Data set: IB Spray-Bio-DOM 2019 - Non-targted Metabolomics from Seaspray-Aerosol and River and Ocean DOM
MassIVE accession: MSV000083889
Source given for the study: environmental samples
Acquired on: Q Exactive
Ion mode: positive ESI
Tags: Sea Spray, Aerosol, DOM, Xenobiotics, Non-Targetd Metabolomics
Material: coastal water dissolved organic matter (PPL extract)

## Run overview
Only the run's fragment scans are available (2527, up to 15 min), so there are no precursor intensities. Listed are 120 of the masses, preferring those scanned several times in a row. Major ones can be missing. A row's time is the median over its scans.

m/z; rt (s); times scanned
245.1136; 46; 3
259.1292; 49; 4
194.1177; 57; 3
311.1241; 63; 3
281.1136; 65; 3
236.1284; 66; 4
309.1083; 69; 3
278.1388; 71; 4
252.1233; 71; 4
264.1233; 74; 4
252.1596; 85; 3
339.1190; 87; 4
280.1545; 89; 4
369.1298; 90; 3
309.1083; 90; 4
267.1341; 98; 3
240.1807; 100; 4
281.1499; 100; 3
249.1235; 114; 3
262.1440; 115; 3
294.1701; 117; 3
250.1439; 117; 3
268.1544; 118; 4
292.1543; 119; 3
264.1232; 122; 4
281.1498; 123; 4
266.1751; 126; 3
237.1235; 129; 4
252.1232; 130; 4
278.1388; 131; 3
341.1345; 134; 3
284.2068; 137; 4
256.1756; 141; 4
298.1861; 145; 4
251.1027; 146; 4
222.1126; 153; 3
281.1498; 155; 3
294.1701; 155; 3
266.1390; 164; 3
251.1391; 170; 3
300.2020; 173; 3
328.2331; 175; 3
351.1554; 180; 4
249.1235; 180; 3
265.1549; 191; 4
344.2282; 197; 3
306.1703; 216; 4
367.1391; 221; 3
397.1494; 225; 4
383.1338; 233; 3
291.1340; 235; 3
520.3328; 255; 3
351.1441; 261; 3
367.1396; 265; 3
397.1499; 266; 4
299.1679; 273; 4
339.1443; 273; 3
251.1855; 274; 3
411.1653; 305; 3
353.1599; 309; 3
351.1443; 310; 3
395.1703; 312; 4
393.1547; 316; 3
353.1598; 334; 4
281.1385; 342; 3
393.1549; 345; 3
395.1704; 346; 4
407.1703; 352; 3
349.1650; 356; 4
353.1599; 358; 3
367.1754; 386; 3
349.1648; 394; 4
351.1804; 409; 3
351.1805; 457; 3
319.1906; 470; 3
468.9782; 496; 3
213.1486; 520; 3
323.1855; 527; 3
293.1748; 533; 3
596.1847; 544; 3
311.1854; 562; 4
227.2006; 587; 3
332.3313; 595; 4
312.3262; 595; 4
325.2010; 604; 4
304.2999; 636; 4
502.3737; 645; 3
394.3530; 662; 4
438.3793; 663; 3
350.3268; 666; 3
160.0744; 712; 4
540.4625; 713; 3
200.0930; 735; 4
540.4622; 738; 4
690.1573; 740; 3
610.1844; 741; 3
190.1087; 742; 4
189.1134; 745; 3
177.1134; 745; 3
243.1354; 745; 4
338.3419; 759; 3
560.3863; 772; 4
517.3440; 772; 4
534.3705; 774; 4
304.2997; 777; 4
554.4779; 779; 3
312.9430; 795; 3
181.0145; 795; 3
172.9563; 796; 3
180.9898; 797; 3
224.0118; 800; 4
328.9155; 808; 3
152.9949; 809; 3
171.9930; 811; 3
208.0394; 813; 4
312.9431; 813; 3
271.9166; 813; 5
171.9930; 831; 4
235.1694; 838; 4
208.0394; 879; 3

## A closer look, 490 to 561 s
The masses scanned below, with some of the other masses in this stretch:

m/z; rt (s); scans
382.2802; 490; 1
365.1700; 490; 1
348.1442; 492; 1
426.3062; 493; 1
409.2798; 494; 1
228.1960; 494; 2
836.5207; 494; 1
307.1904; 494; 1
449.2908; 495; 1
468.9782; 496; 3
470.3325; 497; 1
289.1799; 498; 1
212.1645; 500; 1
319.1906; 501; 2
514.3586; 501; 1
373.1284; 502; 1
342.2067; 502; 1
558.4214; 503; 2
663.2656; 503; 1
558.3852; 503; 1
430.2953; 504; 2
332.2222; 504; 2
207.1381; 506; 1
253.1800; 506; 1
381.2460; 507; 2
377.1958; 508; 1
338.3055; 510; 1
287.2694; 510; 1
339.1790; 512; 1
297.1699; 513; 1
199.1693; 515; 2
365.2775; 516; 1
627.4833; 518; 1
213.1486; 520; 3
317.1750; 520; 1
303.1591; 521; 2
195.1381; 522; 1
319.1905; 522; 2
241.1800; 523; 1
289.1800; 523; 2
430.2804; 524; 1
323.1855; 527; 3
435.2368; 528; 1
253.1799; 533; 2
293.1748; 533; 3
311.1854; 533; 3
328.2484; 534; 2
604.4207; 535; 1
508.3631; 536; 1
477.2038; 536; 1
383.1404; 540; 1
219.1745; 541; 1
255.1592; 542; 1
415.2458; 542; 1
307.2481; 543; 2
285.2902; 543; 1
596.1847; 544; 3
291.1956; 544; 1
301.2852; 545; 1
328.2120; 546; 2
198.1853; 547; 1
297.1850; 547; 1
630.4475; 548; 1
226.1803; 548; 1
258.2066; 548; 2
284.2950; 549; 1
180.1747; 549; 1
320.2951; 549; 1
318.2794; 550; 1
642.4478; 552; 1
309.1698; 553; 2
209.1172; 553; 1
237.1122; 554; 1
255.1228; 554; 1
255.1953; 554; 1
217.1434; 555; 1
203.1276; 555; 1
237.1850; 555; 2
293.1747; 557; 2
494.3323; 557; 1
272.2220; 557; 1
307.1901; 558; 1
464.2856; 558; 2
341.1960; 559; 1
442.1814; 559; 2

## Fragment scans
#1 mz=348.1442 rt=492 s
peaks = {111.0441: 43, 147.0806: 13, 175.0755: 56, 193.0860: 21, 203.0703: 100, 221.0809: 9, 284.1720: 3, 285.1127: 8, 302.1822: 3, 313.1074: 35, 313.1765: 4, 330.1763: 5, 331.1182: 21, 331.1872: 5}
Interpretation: C18H22NO6+; most likely C18H18O6 as [M+NH4]+. No structure assigned. Confidence 0.98.
Fragment ions:
  111.0441 C6H7O2+
  147.0806 C10H11O+
  175.0755 C11H11O2+
  193.0860 C11H13O3+
  203.0703 C12H11O3+
  221.0809 C12H13O4+
  285.1127 C17H17O4+ (CH5NO2 lost)
  313.1074 C18H17O5+ (H2O + NH3 lost)
  331.1182 C18H19O6+ (NH3 lost)
Chance of each structure for C18H18O6 [M+NH4]+:
  bis(3-hydroxyphenyl) hexanedioate, O=C(CCCCC(=O)Oc1cccc(O)c1)Oc1cccc(O)c1, p=0.19
  bis(2-hydroxyphenyl) hexanedioate, O=C(CCCCC(=O)Oc1ccccc1O)Oc1ccccc1O, p=0.03
  none of these, p=0.78

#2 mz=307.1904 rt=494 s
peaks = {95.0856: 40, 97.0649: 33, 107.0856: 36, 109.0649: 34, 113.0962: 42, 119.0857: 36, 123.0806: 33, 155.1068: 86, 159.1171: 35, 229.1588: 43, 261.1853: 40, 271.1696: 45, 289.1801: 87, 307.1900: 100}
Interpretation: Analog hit: Damsin | C=C1C(=O)OC2C1CCC(C)C1CCC(=O)C12C | [M+H]+ | delta +58.0419 | +C3H6O. So [M+H]+ of C18H26O4. The link is tentative.
Fragment ions:
  95.0856 C7H11+
  97.0649 C6H9O+
  107.0856 C8H11+
  109.0649 C7H9O+
  119.0857 C9H11+
  123.0806 C8H11O+
  155.1068 C9H15O2+
  159.1171 C12H15+
  229.1588 C16H21O+ (C2H6O3 lost)
  261.1853 C17H25O2+ (CH2O2 lost)
  271.1696 C18H23O2+ (2 H2O lost)
  289.1801 C18H25O3+ (H2O lost)
  307.1900 C18H27O4+ (precursor)

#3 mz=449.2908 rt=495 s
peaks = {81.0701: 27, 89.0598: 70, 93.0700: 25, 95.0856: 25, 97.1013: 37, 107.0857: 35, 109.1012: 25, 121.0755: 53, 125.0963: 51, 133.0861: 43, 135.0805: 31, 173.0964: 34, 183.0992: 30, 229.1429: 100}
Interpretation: Low-mass fragments fit 135.0805 C9H11O+, 133.0861 C6H13O3+, 125.0963 C8H13O+, 109.1012 C8H13+, 107.0857 C8H11+, 97.1013 C7H13+, 95.0856 C7H11+, 93.0700 C7H9+, 89.0598 C4H9O2+, 81.0701 C6H9+.

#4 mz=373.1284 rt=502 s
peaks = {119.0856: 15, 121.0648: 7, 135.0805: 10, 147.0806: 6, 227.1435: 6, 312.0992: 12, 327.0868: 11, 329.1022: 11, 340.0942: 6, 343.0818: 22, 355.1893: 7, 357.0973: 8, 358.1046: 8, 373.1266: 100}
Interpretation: Composition C20H21O7+; not identified further. Confidence 1.00.
Fragment ions:
  119.0856 C9H11+
  121.0648 C8H9O+
  135.0805 C9H11O+
  147.0806 C10H11O+
  227.1435 C16H19O+
  312.0992 C18H16O5+•
  327.0868 C18H15O6+ (C2H6O lost)
  329.1022 C18H17O6+ (C2H4O lost)
  340.0942 C19H16O6+•
  343.0818 C18H15O7+ (C2H6 lost)
  357.0973 C19H17O7+ (CH4 lost)
  358.1046 C19H18O7+•
  373.1266 C20H21O7+ (precursor)

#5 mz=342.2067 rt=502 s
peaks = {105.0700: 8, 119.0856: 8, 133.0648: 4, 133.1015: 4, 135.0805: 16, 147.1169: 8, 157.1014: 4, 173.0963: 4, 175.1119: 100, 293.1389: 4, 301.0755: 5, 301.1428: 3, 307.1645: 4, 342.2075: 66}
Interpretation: C21H28NO3+; most likely C21H24O3 as [M+NH4]+. No structure assigned. Confidence 0.96.
Fragment ions:
  105.0700 C8H9+
  119.0856 C9H11+
  135.0805 C9H11O+
  147.1169 C11H15+
  175.1119 C12H15O+
  342.2075 C21H28NO3+ (precursor)

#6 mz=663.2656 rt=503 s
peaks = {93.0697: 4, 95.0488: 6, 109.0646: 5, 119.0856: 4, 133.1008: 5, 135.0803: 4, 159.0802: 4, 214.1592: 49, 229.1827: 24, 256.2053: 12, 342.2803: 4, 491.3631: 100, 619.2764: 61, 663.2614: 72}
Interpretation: Precursor loses CO2 to 619.2764. Low-mass fragments fit 95.0488 C6H7O+.

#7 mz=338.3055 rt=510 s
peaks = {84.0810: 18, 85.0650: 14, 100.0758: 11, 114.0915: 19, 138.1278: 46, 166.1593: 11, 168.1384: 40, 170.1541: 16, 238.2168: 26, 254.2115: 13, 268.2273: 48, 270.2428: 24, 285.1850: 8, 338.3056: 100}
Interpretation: Composition C21H40NO2+; not identified further. Confidence 0.98.
Fragment ions:
  84.0810 C5H10N+
  85.0650 C5H9O+
  100.0758 C5H10NO+
  114.0915 C6H12NO+
  138.1278 C9H16N+
  166.1593 C11H20N+
  168.1384 C10H18NO+
  170.1541 C10H20NO+
  238.2168 C15H28NO+
  254.2115 C15H28NO2+ (C6H12 lost)
  268.2273 C16H30NO2+ (C5H10 lost)
  270.2428 C16H32NO2+ (C5H8 lost)
  338.3056 C21H40NO2+ (precursor)

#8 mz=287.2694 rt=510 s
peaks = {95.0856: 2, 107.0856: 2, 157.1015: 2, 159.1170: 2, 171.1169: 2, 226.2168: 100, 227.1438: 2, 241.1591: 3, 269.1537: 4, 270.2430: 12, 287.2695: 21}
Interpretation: C16H35N2O2+; most likely C16H34N2O2 as [M+H]+. No structure assigned. Confidence 0.96.
Fragment ions:
  226.2168 C14H28NO+ (C2H7NO lost)
  270.2430 C16H32NO2+ (NH3 lost)
  287.2695 C16H35N2O2+ (precursor)
Chance of each structure for C16H34N2O2 [M+H]+:
  N-[2-(2-hydroxyethylamino)ethyl]dodecanamide, CCCCCCCCCCCC(=O)NCCNCCO, p=0.46
  none of these, p=0.54

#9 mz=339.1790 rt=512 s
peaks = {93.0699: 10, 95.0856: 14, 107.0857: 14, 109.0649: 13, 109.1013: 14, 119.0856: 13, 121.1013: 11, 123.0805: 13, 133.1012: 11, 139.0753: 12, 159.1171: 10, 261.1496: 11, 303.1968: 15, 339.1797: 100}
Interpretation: Ion formula probably C18H27O6+. Confidence 0.74.
Fragment ions:
  93.0699 C7H9+
  95.0856 C7H11+
  107.0857 C8H11+
  109.0649 C7H9O+
  109.1013 C8H13+
  119.0856 C9H11+
  121.1013 C9H13+
  123.0805 C8H11O+
  133.1012 C10H13+
  139.0753 C8H11O2+
  159.1171 C12H15+
  261.1496 C16H21O3+ (C2H6O3 lost)
  339.1797 C18H27O6+ (precursor)

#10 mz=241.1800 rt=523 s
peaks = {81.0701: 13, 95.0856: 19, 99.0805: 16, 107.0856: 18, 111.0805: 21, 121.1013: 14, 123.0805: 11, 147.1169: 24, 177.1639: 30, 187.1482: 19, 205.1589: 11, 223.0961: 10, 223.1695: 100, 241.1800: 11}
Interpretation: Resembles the [M+H]+ spectrum of FA 18:2;O (m/z 297.2424); the precursor differs by -C4H8. So [M+H]+ of C14H24O3. Most simply C4H8 fewer (shorter chain), position undetermined. The link is tentative.
Fragment ions:
  81.0701 C6H9+
  95.0856 C7H11+
  99.0805 C6H11O+
  107.0856 C8H11+
  111.0805 C7H11O+
  121.1013 C9H13+
  123.0805 C8H11O+
  147.1169 C11H15+
  177.1639 C13H21+ (CH2O2 + H2O lost)
  187.1482 C14H19+ (3 H2O lost)
  205.1589 C14H21O+ (2 H2O lost)
  223.1695 C14H23O2+ (H2O lost)
  241.1800 C14H25O3+ (precursor)

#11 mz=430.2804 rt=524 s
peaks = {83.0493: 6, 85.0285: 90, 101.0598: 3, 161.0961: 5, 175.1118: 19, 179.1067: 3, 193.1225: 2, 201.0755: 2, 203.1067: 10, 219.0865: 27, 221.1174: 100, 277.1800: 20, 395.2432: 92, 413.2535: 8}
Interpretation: Composition C22H40NO7+; not identified further. Confidence 0.91.
Fragment ions:
  83.0493 C5H7O+
  85.0285 C4H5O2+
  161.0961 C11H13O+
  175.1118 C12H15O+
  203.1067 C13H15O2+
  219.0865 C9H15O6+
  221.1174 C13H17O3+
  395.2432 C22H35O6+ (H2O + NH3 lost)
  413.2535 C22H37O7+ (NH3 lost)

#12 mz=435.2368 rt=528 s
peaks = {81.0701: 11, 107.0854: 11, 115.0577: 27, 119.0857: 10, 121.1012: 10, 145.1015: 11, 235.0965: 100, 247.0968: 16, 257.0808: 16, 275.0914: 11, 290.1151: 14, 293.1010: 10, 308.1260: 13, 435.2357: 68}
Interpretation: Low-mass fragments fit 145.1015 C11H13+, 121.1012 C9H13+, 119.0857 C9H11+, 107.0854 C8H11+, 81.0701 C6H9+.

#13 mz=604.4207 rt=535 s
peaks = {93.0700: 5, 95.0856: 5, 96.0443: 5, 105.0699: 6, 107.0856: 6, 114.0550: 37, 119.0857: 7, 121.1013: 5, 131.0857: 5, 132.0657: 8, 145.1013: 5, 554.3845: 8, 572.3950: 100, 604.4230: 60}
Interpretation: Composition C35H58NO7+; not identified further. Confidence 0.99.
Fragment ions:
  93.0700 C7H9+
  95.0856 C7H11+
  96.0443 C5H6NO+
  105.0699 C8H9+
  107.0856 C8H11+
  114.0550 C5H8NO2+
  119.0857 C9H11+
  121.1013 C9H13+
  131.0857 C10H11+
  132.0657 C5H10NO3+
  145.1013 C11H13+
  554.3845 C34H52NO5+
  572.3950 C34H54NO6+ (CH4O lost)
  604.4230 C35H58NO7+ (precursor)

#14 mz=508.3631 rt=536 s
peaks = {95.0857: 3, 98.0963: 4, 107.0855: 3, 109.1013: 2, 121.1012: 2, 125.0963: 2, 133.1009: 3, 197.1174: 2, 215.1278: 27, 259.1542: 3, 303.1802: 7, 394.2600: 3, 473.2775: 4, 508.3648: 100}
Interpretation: Ion formula probably C29H50NO6+. Confidence 0.54.
Fragment ions:
  95.0857 C7H11+
  98.0963 C6H12N+
  107.0855 C8H11+
  109.1013 C8H13+
  121.1012 C9H13+
  125.0963 C8H13O+
  133.1009 C10H13+
  197.1174 C11H17O3+
  215.1278 C11H19O4+
  259.1542 C13H23O5+
  303.1802 C15H27O6+
  394.2600 C22H36NO5+
  508.3648 C29H50NO6+ (precursor)

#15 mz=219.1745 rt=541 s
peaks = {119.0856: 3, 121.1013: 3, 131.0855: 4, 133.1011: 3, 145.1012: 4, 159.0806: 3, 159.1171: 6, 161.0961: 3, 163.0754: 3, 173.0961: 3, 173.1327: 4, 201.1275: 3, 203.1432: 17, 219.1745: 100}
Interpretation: Composition C15H23O+; not identified further. Confidence 1.00.
Fragment ions:
  119.0856 C9H11+
  121.1013 C9H13+ (C6H10O lost)
  131.0855 C10H11+ (C5H12O lost)
  133.1011 C10H13+ (C5H10O lost)
  145.1012 C11H13+ (C4H10O lost)
  159.1171 C12H15+ (C3H8O lost)
  161.0961 C11H13O+ (C4H10 lost)
  173.1327 C13H17+ (C2H6O lost)
  203.1432 C14H19O+ (CH4 lost)
  219.1745 C15H23O+ (precursor)
Chance of each structure for C15H24O2 [M+H-H2O]+:
  3,5-Di-tert-butyl-4-hydroxybenzyl alcohol, CC(C)(C)c1cc(CO)cc(C(C)(C)C)c1O, p=0.16
  none of these, p=0.84

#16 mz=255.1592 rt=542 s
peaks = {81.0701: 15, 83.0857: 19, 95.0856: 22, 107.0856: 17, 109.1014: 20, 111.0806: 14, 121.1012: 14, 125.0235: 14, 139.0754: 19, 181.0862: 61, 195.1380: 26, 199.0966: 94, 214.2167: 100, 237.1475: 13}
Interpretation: C14H23O4+; most likely C14H22O4 as [M+H]+. No structure assigned. Confidence 0.88.
Fragment ions:
  81.0701 C6H9+
  83.0857 C6H11+
  95.0856 C7H11+
  107.0856 C8H11+
  109.1014 C8H13+
  111.0806 C7H11O+
  121.1012 C9H13+
  125.0235 C6H5O3+
  139.0754 C8H11O2+
  181.0862 C10H13O3+ (C4H10O lost)
  195.1380 C12H19O2+ (C2H4O2 lost)
  199.0966 C10H15O4+ (C4H8 lost)

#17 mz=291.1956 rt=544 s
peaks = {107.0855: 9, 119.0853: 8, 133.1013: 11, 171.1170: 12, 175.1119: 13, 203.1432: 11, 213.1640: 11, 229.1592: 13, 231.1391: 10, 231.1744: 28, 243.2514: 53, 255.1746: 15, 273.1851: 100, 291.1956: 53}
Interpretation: C18H27O3+; most likely C18H26O3 as [M+H]+. No structure assigned. Confidence 0.95.
Fragment ions:
  107.0855 C8H11+
  119.0853 C9H11+
  133.1013 C10H13+
  171.1170 C13H15+
  175.1119 C12H15O+
  203.1432 C14H19O+ (C4H8O2 lost)
  213.1640 C16H21+ (C2H6O3 lost)
  229.1592 C16H21O+ (C2H6O2 lost)
  231.1391 C15H19O2+ (C3H8O lost)
  231.1744 C16H23O+ (C2H4O2 lost)
  255.1746 C18H23O+ (2 H2O lost)
  273.1851 C18H25O2+ (H2O lost)
  291.1956 C18H27O3+ (precursor)

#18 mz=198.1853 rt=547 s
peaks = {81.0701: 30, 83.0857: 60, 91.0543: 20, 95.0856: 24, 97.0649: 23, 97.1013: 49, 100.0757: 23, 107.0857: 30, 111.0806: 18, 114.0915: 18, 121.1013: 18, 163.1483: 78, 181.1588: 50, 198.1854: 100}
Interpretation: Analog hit: 3-hydroxylauric acid | CCCCCCCCCC(O)CC(=O)O | [M+H-H2O]+ | delta -0.9840 | +HN -O. That gives C12H24NO+. Suggests O replaced by NH (such as acid to amide). Treat the relationship as a lead only.
Fragment ions:
  81.0701 C6H9+
  83.0857 C6H11+
  95.0856 C7H11+
  97.0649 C6H9O+
  97.1013 C7H13+
  100.0757 C5H10NO+ (C7H14 lost)
  107.0857 C8H11+
  111.0806 C7H11O+ (C5H13N lost)
  114.0915 C6H12NO+ (C6H12 lost)
  121.1013 C9H13+
  163.1483 C12H19+ (H2O + NH3 lost)
  181.1588 C12H21O+ (NH3 lost)
  198.1854 C12H24NO+ (precursor)

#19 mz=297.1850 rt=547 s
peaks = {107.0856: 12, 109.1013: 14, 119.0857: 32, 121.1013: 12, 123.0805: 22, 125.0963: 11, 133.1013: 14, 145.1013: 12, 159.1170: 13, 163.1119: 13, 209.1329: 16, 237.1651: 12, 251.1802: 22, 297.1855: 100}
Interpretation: Composition C20H25O2+; not identified further. Confidence 1.00.
Fragment ions:
  107.0856 C8H11+
  109.1013 C8H13+
  119.0857 C9H11+
  121.1013 C9H13+
  123.0805 C8H11O+
  125.0963 C8H13O+
  133.1013 C10H13+
  145.1013 C11H13+
  159.1170 C12H15+
  163.1119 C11H15O+
  209.1329 C16H17+ (C4H8O2 lost)
  251.1802 C19H23+ (CH2O2 lost)
  297.1855 C20H25O2+ (precursor)

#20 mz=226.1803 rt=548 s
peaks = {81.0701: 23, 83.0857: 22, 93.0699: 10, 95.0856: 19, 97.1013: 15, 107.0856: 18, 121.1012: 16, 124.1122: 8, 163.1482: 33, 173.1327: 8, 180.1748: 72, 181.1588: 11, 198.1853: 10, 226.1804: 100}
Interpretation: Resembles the [M+H-H2O]+ spectrum of Brassylic acid (O=C(O)CCCCCCCCCCCC(=O)O, m/z 227.1642); the precursor differs by +HN -O. Ion formula C13H24NO2+. Probably O replaced by NH (such as acid to amide); the site is not known. The formula is firmer than the structure.
Fragment ions:
  81.0701 C6H9+
  83.0857 C6H11+
  93.0699 C7H9+
  95.0856 C7H11+
  97.1013 C7H13+
  107.0856 C8H11+
  121.1012 C9H13+
  124.1122 C8H14N+
  163.1482 C12H19+ (CH5NO2 lost)
  173.1327 C13H17+ (2 H2O + NH3 lost)
  180.1748 C12H22N+ (CH2O2 lost)
  181.1588 C12H21O+ (CH3NO lost)
  226.1804 C13H24NO2+ (precursor)

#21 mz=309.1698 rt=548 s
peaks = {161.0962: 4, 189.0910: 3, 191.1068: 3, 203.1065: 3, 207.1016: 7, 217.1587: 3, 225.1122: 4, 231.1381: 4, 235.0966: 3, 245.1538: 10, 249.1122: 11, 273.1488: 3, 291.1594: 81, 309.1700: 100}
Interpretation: C17H25O5+; most likely C17H24O5 as [M+H]+. No structure assigned. Confidence 0.99.
Fragment ions:
  161.0962 C11H13O+
  207.1016 C12H15O3+
  225.1122 C12H17O4+ (C5H8O lost)
  231.1381 C15H19O2+ (C2H6O3 lost)
  235.0966 C13H15O4+ (C4H10O lost)
  245.1538 C16H21O2+ (CH2O2 + H2O lost)
  249.1122 C14H17O4+ (C3H8O lost)
  291.1594 C17H23O4+ (H2O lost)
  309.1700 C17H25O5+ (precursor)

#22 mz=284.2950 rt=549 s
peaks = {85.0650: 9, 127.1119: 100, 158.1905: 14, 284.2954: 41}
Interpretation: Composition C18H38NO+; not identified further. Confidence 0.99.
Fragment ions:
  85.0650 C5H9O+
  127.1119 C8H15O+
  158.1905 C10H24N+
  284.2954 C18H38NO+ (precursor)

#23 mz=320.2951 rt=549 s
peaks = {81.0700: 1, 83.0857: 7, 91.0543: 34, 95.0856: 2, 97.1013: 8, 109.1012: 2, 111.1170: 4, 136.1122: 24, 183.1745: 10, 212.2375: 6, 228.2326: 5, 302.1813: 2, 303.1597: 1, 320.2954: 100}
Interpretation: Composition C21H38NO+; not identified further. Confidence 1.00. Class: Benzene and substituted derivatives.
Fragment ions:
  81.0700 C6H9+
  83.0857 C6H11+
  91.0543 C7H7+
  95.0856 C7H11+
  97.1013 C7H13+
  109.1012 C8H13+
  111.1170 C8H15+
  136.1122 C9H14N+
  183.1745 C12H23O+
  212.2375 C14H30N+
  228.2326 C14H30NO+ (C7H8 lost)
  320.2954 C21H38NO+ (precursor)

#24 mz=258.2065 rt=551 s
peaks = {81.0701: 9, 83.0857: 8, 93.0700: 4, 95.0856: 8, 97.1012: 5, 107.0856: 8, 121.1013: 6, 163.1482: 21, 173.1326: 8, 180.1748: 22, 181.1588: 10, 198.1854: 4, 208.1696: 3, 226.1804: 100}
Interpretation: C14H28NO3+; most likely C14H27NO3 as [M+H]+. No structure assigned. Confidence 0.99. Class: Fatty Acyls.
Fragment ions:
  81.0701 C6H9+
  83.0857 C6H11+
  95.0856 C7H11+
  97.1012 C7H13+
  107.0856 C8H11+
  121.1013 C9H13+
  163.1482 C12H19+
  173.1326 C13H17+
  180.1748 C12H22N+ (C2H6O3 lost)
  181.1588 C12H21O+ (C2H7NO2 lost)
  198.1854 C12H24NO+ (C2H4O2 lost)
  226.1804 C13H24NO2+ (CH4O lost)
Chance of each structure for C14H27NO3 [M+H]+:
  COC(=O)CCCCCCCCCCCC(N)=O (in silico), p=0.09
  14-amino-14-oxotetradecanoic acid, NC(=O)CCCCCCCCCCCCC(=O)O (in silico), p=0.03
  none of these, p=0.88

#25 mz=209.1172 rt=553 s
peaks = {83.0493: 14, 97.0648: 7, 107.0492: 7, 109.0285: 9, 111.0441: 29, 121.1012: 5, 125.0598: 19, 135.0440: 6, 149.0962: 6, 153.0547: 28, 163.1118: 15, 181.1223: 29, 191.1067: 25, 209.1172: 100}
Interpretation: Composition C12H17O3+; not identified further. Confidence 1.00.
Fragment ions:
  83.0493 C5H7O+
  97.0648 C6H9O+
  107.0492 C7H7O+
  109.0285 C6H5O2+
  111.0441 C6H7O2+ (C6H10O lost)
  121.1012 C9H13+ (C3H4O3 lost)
  125.0598 C7H9O2+ (C5H8O lost)
  135.0440 C8H7O2+ (C4H10O lost)
  149.0962 C10H13O+ (C2H4O2 lost)
  153.0547 C8H9O3+ (C4H8 lost)
  163.1118 C11H15O+ (CH2O2 lost)
  181.1223 C11H17O2+ (CO lost)
  191.1067 C12H15O2+ (H2O lost)
  209.1172 C12H17O3+ (precursor)

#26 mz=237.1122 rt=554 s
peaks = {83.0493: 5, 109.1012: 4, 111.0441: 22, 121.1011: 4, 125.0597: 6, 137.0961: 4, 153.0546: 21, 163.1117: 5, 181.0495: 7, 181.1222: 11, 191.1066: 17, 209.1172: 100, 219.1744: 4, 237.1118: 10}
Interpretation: Composition C13H17O4+; not identified further. Confidence 0.99.
Fragment ions:
  83.0493 C5H7O+
  111.0441 C6H7O2+
  121.1011 C9H13+
  125.0597 C7H9O2+
  137.0961 C9H13O+
  153.0546 C8H9O3+ (C5H8O lost)
  163.1117 C11H15O+ (C2H2O3 lost)
  181.0495 C9H9O4+ (C4H8 lost)
  181.1222 C11H17O2+ (C2O2 lost)
  191.1066 C12H15O2+ (CH2O2 lost)
  209.1172 C12H17O3+ (CO lost)
  237.1118 C13H17O4+ (precursor)

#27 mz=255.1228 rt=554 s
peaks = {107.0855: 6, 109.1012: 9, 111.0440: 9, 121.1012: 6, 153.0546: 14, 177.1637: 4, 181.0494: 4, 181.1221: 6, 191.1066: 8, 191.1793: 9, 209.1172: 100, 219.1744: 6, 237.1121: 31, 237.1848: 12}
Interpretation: C13H19O5+; most likely C13H18O5 as [M+H]+. No structure assigned. Confidence 0.99.
Fragment ions:
  107.0855 C8H11+
  109.1012 C8H13+
  111.0440 C6H7O2+
  121.1012 C9H13+
  153.0546 C8H9O3+
  181.1221 C11H17O2+ (C2H2O3 lost)
  191.1066 C12H15O2+ (CH2O2 + H2O lost)
  209.1172 C12H17O3+ (CH2O2 lost)
  237.1121 C13H17O4+ (H2O lost)

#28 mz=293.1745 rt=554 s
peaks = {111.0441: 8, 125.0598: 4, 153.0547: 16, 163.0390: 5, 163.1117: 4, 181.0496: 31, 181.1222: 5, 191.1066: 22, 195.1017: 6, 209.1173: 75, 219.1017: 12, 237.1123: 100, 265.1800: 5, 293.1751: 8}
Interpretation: Composition C17H25O4+; not identified further. Confidence 0.99.
Fragment ions:
  111.0441 C6H7O2+
  153.0547 C8H9O3+
  163.0390 C9H7O3+
  181.0496 C9H9O4+
  181.1222 C11H17O2+
  191.1066 C12H15O2+
  195.1017 C11H15O3+ (C6H10O lost)
  209.1173 C12H17O3+ (C5H8O lost)
  219.1017 C13H15O3+ (C4H10O lost)
  237.1123 C13H17O4+ (C4H8 lost)
  265.1800 C16H25O3+ (CO lost)
  293.1751 C17H25O4+ (precursor)

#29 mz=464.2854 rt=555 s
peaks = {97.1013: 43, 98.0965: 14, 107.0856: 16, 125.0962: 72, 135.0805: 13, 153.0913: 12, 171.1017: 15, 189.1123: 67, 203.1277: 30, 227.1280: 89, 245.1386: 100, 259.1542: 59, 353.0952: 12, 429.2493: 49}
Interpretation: C22H42NO9+; most likely C22H38O9 as [M+NH4]+. No structure assigned. Confidence 0.99.
Fragment ions:
  97.1013 C7H13+
  107.0856 C8H11+
  125.0962 C8H13O+
  135.0805 C9H11O+
  153.0913 C9H13O2+
  171.1017 C9H15O3+
  189.1123 C9H17O4+
  203.1277 C10H19O4+
  227.1280 C12H19O4+
  245.1386 C12H21O5+
  259.1542 C13H23O5+
  429.2493 C22H37O8+ (H2O + NH3 lost)
Chance of each structure for C22H38O9 [M+NH4]+:
  COC(=O)CCCCCCCC(=O)OCC(O)COC(=O)CCCCCCCC(=O)O (in silico), p=0.05
  COC(=O)CCCCCCCC(=O)OC(CO)COC(=O)CCCCCCCC(=O)O (in silico), p=0.04
  COC(=O)CCCCCCCC(=O)OCC(CO)OC(=O)CCCCCCCC(=O)O (in silico), p=0.04
  none of these, p=0.87

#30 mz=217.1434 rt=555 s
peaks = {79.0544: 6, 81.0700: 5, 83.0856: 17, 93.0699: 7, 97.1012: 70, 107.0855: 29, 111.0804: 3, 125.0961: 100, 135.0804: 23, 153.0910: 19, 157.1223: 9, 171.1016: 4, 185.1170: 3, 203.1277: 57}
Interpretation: C11H21O4+; most likely C11H20O4 as [M+H]+. No structure assigned. Confidence 1.00. Class: Fatty Acyls.
Fragment ions:
  79.0544 C6H7+
  81.0700 C6H9+
  83.0856 C6H11+
  93.0699 C7H9+
  97.1012 C7H13+
  107.0855 C8H11+
  125.0961 C8H13O+ (C3H8O3 lost)
  135.0804 C9H11O+
  153.0910 C9H13O2+
  157.1223 C9H17O2+ (C2H4O2 lost)
  171.1016 C9H15O3+ (C2H6O lost)
  203.1277 C10H19O4+ (CH2 lost)
Chance of each structure for C11H20O4 [M+H]+:
  Dimethyl azelate, COC(=O)CCCCCCCC(=O)OC, p=0.58
  10-Methoxy-10-oxodecanoic acid, COC(=O)CCCCCCCCC(=O)O, p=0.04
  none of these, p=0.38

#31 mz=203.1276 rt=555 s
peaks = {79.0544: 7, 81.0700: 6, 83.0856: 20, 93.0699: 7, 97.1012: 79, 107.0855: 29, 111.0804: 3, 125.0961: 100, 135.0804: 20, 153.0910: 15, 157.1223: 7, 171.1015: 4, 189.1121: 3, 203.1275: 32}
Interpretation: Composition C10H19O4+; not identified further. Possibly formed in the source. Confidence 1.00.
Fragment ions:
  79.0544 C6H7+
  81.0700 C6H9+
  83.0856 C6H11+
  93.0699 C7H9+
  97.1012 C7H13+
  107.0855 C8H11+
  125.0961 C8H13O+ (C2H6O3 lost)
  135.0804 C9H11O+
  153.0910 C9H13O2+
  157.1223 C9H17O2+ (CH2O2 lost)
  171.1015 C9H15O3+ (CH4O lost)
  203.1275 C10H19O4+ (precursor)

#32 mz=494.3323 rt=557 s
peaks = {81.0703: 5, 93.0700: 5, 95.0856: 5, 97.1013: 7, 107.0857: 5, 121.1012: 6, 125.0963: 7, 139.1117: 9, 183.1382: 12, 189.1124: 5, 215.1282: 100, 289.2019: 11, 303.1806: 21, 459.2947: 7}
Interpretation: C24H48NO9+; most likely C24H44O9 as [M+NH4]+. No structure assigned. Confidence 0.98.
Fragment ions:
  81.0703 C6H9+
  93.0700 C7H9+
  95.0856 C7H11+
  97.1013 C7H13+
  107.0857 C8H11+
  121.1012 C9H13+
  125.0963 C8H13O+
  139.1117 C9H15O+
  183.1382 C11H19O2+
  189.1124 C9H17O4+
  215.1282 C11H19O4+
  289.2019 C15H29O5+
  303.1806 C15H27O6+
  459.2947 C24H43O8+ (H2O + NH3 lost)

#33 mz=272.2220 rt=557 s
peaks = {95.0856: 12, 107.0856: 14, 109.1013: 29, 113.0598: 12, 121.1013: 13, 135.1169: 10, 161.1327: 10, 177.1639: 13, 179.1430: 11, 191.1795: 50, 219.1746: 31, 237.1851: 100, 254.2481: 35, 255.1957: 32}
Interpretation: C15H30NO3+; most likely C15H26O3 as [M+NH4]+. No structure assigned. Confidence 0.98.
Fragment ions:
  95.0856 C7H11+
  107.0856 C8H11+
  109.1013 C8H13+
  113.0598 C6H9O2+
  121.1013 C9H13+
  135.1169 C10H15+
  161.1327 C12H17+
  177.1639 C13H21+
  179.1430 C12H19O+
  191.1795 C14H23+
  219.1746 C15H23O+ (2 H2O + NH3 lost)
  237.1851 C15H25O2+ (H2O + NH3 lost)
  255.1957 C15H27O3+ (NH3 lost)

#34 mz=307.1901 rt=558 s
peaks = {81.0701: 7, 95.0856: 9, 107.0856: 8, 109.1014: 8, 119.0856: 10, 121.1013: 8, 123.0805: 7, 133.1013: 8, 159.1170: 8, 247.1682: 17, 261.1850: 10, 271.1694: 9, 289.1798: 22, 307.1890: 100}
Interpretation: Composition C18H27O4+; not identified further. Confidence 1.00.
Fragment ions:
  81.0701 C6H9+
  95.0856 C7H11+
  107.0856 C8H11+
  109.1014 C8H13+
  119.0856 C9H11+
  121.1013 C9H13+
  123.0805 C8H11O+
  133.1013 C10H13+
  159.1170 C12H15+
  261.1850 C17H25O2+ (CH2O2 lost)
  271.1694 C18H23O2+ (2 H2O lost)
  289.1798 C18H25O3+ (H2O lost)
  307.1890 C18H27O4+ (precursor)

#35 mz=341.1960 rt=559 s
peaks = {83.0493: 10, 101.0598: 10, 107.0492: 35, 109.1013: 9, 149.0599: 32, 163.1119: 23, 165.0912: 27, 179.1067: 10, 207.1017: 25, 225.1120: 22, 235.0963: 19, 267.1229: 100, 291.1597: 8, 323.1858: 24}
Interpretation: Composition C18H29O6+; not identified further. Confidence 0.98.
Fragment ions:
  83.0493 C5H7O+
  101.0598 C5H9O2+
  107.0492 C7H7O+
  109.1013 C8H13+
  149.0599 C9H9O2+
  163.1119 C11H15O+
  165.0912 C10H13O2+
  179.1067 C11H15O2+
  207.1017 C12H15O3+
  225.1120 C12H17O4+
  267.1229 C14H19O5+ (C4H10O lost)
  291.1597 C17H23O4+
  323.1858 C18H27O5+ (H2O lost)

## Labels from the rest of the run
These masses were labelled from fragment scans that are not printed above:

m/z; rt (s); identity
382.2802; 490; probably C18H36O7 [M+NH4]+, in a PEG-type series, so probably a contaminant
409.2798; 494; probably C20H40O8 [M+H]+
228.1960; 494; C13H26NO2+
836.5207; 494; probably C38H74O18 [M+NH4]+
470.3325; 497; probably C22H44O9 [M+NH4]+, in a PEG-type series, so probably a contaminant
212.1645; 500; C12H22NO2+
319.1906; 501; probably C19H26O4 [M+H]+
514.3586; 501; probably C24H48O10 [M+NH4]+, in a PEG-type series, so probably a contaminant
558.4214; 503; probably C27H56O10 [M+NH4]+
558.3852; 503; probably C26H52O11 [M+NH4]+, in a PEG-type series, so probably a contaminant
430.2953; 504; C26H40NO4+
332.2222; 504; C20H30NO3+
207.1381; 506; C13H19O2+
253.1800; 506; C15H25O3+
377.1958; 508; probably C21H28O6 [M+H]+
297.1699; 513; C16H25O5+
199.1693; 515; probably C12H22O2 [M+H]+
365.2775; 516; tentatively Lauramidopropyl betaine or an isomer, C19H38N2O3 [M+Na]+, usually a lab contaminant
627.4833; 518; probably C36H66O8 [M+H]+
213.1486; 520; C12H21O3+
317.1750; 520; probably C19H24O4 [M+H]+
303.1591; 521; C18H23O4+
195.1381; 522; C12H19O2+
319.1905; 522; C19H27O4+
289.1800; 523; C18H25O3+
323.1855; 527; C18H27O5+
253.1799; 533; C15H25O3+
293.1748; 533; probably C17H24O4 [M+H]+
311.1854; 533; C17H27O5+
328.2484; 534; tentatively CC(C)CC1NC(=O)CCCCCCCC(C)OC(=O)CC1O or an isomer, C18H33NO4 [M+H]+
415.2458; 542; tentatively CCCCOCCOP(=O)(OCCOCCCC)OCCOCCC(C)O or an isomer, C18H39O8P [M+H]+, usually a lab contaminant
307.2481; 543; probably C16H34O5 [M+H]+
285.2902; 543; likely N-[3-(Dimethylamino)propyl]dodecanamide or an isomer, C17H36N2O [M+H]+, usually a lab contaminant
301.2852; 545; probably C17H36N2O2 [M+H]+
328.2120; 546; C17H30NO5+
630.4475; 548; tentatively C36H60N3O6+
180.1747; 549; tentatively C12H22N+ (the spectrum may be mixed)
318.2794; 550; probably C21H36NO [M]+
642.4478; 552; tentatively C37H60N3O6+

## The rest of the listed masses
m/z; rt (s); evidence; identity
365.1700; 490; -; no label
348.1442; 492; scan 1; probably C18H18O6 [M+NH4]+
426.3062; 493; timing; probably [M+NH4]+ of the molecule that gives 409.2798 (C20H40O8)
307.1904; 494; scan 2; probably C18H26O4 [M+H]+
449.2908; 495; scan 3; no label
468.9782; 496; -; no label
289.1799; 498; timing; probably [M+H-H2O]+ of the molecule that gives 307.1904 (C18H26O4)
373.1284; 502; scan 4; C20H21O7+
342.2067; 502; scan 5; probably C21H24O3 [M+NH4]+
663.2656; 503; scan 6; no label
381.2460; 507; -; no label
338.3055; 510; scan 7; C21H40NO2+
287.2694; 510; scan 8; probably C16H34N2O2 [M+H]+
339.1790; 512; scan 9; tentatively C18H27O6+
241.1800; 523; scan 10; probably C14H24O3 [M+H]+
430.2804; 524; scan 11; C22H40NO7+
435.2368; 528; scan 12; no label
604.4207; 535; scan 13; C35H58NO7+
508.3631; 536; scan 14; tentatively C29H50NO6+
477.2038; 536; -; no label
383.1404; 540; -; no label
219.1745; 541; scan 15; C15H23O+
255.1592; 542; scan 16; probably C14H22O4 [M+H]+
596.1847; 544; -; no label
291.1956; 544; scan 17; probably C18H26O3 [M+H]+
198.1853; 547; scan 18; C12H24NO+
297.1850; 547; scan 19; C20H25O2+
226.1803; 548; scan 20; C13H24NO2+
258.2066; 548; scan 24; probably C14H27NO3 [M+H]+
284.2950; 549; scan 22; C18H38NO+
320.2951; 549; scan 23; C21H38NO+
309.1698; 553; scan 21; probably C17H24O5 [M+H]+
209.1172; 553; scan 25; C12H17O3+
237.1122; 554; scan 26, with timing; probably [M+H-H2O]+ of the molecule that gives 255.1228 (C13H18O5)
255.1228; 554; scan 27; probably C13H18O5 [M+H]+
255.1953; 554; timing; probably [M+H]+ of the molecule that gives 272.2220 (C15H26O3)
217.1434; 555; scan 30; probably C11H20O4 [M+H]+
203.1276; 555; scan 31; C10H19O4+
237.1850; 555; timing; probably [M+H-H2O]+ of the molecule that gives 272.2220 (C15H26O3)
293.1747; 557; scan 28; C17H25O4+
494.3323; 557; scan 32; probably C24H44O9 [M+NH4]+
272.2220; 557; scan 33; probably C15H26O3 [M+NH4]+
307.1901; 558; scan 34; C18H27O4+
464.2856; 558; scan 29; probably C22H38O9 [M+NH4]+
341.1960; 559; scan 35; C18H29O6+
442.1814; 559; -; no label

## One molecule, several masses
- At 494 s, 2 masses probably come from one molecule, C20H40O8: 409.2798 [M+H]+ and 426.3062 [M+NH4]+.
- At 494 s, 2 masses probably come from one molecule, C18H26O4: 307.1904 [M+H]+ and 289.1799 [M+H-H2O]+.
- At 554 s, 2 masses probably come from one molecule, C13H18O5: 255.1228 [M+H]+ and 237.1122 [M+H-H2O]+.
- At 557 s, 3 masses probably come from one molecule, C15H26O3: 272.2220 [M+NH4]+, 255.1953 [M+H]+ and 237.1850 [M+H-H2O]+.